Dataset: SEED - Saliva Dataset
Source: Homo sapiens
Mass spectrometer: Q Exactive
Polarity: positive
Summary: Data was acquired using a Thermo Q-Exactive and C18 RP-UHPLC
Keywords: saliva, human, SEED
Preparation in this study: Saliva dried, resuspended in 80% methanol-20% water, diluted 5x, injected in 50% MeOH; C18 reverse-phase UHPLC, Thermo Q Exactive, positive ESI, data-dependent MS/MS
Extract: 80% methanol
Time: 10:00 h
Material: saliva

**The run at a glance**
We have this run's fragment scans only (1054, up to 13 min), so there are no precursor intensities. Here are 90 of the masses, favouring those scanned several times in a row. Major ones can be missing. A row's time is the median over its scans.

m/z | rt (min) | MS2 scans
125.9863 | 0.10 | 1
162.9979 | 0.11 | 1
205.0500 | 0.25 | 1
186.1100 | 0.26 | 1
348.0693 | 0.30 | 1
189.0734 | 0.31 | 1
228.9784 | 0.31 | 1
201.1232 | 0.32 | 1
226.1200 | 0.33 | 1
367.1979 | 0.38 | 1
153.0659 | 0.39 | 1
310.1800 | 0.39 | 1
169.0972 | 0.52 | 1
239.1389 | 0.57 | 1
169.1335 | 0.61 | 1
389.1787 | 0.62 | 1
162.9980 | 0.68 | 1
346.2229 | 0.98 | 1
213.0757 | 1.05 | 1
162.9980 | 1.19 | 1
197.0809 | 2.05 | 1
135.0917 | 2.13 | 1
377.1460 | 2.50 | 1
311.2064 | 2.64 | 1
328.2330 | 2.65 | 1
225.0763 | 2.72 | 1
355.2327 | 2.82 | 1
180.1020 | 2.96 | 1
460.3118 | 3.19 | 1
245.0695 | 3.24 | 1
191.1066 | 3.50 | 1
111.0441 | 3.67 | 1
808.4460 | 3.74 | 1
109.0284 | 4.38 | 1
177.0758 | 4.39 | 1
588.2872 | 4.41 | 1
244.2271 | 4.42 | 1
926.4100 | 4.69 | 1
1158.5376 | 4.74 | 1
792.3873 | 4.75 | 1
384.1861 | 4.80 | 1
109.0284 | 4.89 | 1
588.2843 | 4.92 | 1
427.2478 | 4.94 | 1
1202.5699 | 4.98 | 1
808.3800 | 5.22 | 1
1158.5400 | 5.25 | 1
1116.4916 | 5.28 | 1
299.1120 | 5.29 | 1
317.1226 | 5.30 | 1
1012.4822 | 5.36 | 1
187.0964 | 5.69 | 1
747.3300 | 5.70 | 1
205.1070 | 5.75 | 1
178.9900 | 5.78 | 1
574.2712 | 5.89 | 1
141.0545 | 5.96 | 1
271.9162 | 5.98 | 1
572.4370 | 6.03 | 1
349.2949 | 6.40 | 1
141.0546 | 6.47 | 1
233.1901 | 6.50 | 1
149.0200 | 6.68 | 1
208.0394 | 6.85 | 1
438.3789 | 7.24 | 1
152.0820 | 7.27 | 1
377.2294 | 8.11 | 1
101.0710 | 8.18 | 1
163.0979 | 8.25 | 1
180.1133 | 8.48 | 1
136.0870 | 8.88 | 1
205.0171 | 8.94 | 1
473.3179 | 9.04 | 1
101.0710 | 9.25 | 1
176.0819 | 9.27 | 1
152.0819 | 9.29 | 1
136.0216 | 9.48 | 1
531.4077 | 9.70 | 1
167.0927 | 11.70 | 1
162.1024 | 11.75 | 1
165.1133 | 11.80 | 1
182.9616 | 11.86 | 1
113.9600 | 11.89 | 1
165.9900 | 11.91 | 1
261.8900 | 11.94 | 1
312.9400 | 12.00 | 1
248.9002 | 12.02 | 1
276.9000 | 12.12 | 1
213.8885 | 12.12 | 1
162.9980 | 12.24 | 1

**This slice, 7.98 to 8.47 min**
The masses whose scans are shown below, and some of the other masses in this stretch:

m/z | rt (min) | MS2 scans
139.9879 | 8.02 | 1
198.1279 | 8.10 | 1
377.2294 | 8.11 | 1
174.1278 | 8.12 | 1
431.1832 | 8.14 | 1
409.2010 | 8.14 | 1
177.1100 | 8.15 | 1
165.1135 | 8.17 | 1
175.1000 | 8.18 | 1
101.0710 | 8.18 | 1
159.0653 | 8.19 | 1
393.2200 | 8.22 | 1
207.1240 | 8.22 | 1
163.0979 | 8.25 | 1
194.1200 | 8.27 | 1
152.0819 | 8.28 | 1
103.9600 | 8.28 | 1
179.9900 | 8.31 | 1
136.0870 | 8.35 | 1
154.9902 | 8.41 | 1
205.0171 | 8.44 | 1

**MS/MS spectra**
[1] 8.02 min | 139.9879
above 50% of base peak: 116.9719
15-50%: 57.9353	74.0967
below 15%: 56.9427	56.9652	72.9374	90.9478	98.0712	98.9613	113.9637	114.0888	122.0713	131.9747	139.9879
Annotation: Likely inorganic or metal-containing ion. This scan alone may not settle the call.

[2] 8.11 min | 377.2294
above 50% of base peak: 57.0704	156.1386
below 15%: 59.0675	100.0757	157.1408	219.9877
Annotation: Small ions: 156.1386 C9H18NO+, 100.0757 C5H10NO+, 57.0704 C4H9+. Tentative formulas, best first: C17H33N2O7+ 0.13. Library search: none.

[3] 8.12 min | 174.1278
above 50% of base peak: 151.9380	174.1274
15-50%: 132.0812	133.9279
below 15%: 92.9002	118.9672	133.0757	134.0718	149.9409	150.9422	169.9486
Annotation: The ion is C12H16N+. This scan alone may not settle the call.

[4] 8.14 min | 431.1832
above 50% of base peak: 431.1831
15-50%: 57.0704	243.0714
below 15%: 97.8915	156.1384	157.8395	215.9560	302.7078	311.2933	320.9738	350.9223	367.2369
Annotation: Ion formula probably C18H36N2NaO2S3+. Another ion of the same compound would help confirm this.

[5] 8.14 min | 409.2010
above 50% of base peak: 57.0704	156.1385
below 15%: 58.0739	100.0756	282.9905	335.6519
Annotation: Tentatively S-(dibutylcarbamoyldisulfanyl) N,N-dibutylcarbamothioate, CCCCN(CCCC)C(=O)SSSC(=O)N(CCCC)CCCC (C18H36N2O2S3, [M+H]+).
Candidates for C18H36N2O2S3 [M+H]+, with the chance of each: S-(dibutylcarbamoyldisulfanyl) N,N-dibutylcarbamothioate, CCCCN(CCCC)C(=O)SSSC(=O)N(CCCC)CCCC 66%; not listed 34%
Peak formulas, by exact mass: 57.0704: C4H9+; 100.0756: C5H10NO+; 156.1385: C9H18NO+

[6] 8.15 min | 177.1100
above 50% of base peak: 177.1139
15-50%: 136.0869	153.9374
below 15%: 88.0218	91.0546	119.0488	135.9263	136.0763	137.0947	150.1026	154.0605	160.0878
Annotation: No confident formula. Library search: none.

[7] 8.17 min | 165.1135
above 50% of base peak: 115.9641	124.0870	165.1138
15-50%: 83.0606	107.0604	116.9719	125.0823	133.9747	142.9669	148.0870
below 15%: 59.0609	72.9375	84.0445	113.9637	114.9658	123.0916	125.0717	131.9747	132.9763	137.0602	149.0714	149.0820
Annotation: Ion formula probably C8H13N4+.
Peak formulas, by exact mass: 59.0609: C2H7N2+ (C6H6N2 lost); 83.0606: C4H7N2+ (C4H6N2 lost); 107.0604: C6H7N2+ (C2H6N2 lost); 123.0916: C7H11N2+ (CH2N2 lost); 124.0870: C6H10N3+ (C2H3N lost); 125.0823: C5H9N4+ (C3H4 lost); 148.0870: C8H10N3+ (NH3 lost); 165.1138: C8H13N4+ precursor

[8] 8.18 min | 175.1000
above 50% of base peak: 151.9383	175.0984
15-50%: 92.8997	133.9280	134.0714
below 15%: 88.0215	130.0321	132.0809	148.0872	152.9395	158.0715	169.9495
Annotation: Small ions: 158.0715 C9H8N3+, 148.0872 C8H10N3+, 132.0809 C9H10N+. No confident formula. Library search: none.

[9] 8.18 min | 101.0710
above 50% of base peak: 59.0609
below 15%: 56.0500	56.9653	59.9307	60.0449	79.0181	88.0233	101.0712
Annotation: Likely formula C4H8N2O ([M+H]+, ion C4H9N2O+).
Candidates for C4H8N2O [M+H]+, with the chance of each: N-(1-aminoethenyl)acetamide, C=C(N)NC(C)=O 19%; N-(methyliminomethyl)acetamide, CN=CNC(C)=O 7%; not listed 74%
Peak formulas, by exact mass: 59.0609: C2H7N2+ (C2H2O lost); 60.0449: C2H6NO+ (C2H3N lost); 101.0712: C4H9N2O+ precursor

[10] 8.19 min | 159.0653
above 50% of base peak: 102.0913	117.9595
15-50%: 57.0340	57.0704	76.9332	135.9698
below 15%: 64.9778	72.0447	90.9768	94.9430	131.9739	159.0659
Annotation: Likely inorganic or metal-containing ion. This scan alone may not settle the call.

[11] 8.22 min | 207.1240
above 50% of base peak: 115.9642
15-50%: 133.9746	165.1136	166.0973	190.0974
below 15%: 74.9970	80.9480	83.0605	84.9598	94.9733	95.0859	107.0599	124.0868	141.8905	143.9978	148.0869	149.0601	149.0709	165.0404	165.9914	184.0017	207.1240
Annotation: The ion is C10H15N4O+. This scan alone may not settle the call. Much of the strong signal is not assigned to this ion.

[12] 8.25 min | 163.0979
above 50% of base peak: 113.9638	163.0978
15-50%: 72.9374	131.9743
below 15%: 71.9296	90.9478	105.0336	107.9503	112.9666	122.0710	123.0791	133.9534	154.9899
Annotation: Ion formula probably C8H11N4+. The call may need more than this one scan. Much of the strong signal is not assigned to this ion.

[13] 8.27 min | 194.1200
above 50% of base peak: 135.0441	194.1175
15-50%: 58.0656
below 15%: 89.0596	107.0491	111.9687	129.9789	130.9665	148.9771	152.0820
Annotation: Likely formula C11H15NO2 ([M+H]+, ion C11H16NO2+).
Candidates for C11H15NO2 [M+H]+, with the chance of each: Butyl 4-aminobenzoate, CCCCOC(=O)c1ccc(N)cc1 35%; pentyl pyridine-4-carboxylate, CCCCCOC(=O)c1ccncc1 4%; not listed 61%
Peak formulas, by exact mass: 58.0656: C3H8N+ (C8H8O2 lost); 107.0491: C7H7O+ (C4H9NO lost); 135.0441: C8H7O2+ (C3H9N lost); 194.1175: C11H16NO2+ precursor

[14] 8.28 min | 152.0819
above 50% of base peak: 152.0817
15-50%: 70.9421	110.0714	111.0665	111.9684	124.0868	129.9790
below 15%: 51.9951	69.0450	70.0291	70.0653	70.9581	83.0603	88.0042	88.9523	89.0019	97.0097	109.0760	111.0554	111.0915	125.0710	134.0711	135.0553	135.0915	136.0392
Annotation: Ion formula probably C7H10N3O+.

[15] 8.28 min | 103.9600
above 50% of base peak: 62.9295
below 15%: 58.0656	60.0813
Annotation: Likely inorganic or metal-containing ion. This scan alone may not settle the call.

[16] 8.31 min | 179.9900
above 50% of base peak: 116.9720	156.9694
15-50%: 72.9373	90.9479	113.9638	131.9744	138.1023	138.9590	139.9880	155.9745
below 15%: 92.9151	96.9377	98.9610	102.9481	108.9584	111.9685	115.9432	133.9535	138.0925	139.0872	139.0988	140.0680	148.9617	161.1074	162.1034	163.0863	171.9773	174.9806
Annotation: Likely inorganic or metal-containing ion.

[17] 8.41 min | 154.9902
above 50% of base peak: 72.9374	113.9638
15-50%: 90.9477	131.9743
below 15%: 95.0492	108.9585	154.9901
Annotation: Likely inorganic or metal-containing ion.

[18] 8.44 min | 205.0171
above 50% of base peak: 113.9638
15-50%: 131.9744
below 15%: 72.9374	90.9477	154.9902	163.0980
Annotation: Likely inorganic or metal-containing ion.

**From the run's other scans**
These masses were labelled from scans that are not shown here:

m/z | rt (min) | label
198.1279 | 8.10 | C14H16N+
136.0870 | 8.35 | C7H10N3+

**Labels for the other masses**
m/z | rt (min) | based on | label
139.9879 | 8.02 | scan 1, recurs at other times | probably an inorganic or metal-containing ion (perhaps background, or a peak's tail)
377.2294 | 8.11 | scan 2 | unlabelled
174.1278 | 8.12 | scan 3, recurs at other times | probably C12H16N+ (perhaps background, or a peak's tail)
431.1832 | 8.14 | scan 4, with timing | probably [M+Na]+ of the molecule that gives 409.2010 (C18H36N2O2S3), usually a lab contaminant
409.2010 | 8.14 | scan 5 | tentatively S-(dibutylcarbamoyldisulfanyl) N,N-dibutylcarbamothioate, C18H36N2O2S3 [M+H]+, usually a lab contaminant
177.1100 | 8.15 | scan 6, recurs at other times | unlabelled (perhaps background, or a peak's tail)
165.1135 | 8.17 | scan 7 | tentatively C8H13N4+
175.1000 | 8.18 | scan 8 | unlabelled
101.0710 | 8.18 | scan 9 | probably C4H8N2O [M+H]+
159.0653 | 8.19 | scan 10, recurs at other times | probably an inorganic or metal-containing ion (perhaps background, or a peak's tail)
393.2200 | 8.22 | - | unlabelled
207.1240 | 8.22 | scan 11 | probably C10H15N4O+ (the spectrum may be mixed)
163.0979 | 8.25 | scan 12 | tentatively C8H11N4+ (the spectrum may be mixed)
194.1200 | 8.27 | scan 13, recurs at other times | probably C11H15NO2 [M+H]+ (perhaps background, or a peak's tail)
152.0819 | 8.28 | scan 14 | tentatively C7H10N3O+
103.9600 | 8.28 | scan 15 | probably an inorganic or metal-containing ion
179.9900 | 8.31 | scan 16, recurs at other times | probably an inorganic or metal-containing ion (perhaps background, or a peak's tail)
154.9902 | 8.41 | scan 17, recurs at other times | probably an inorganic or metal-containing ion (perhaps background, or a peak's tail)
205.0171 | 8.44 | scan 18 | probably an inorganic or metal-containing ion

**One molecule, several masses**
- At 8.14 min, 2 masses probably come from one molecule, tentatively S-(dibutylcarbamoyldisulfanyl) N,N-dibutylcarbamothioate (C18H36N2O2S3), usually a lab contaminant: 409.2010 [M+H]+ and 431.1832 [M+Na]+.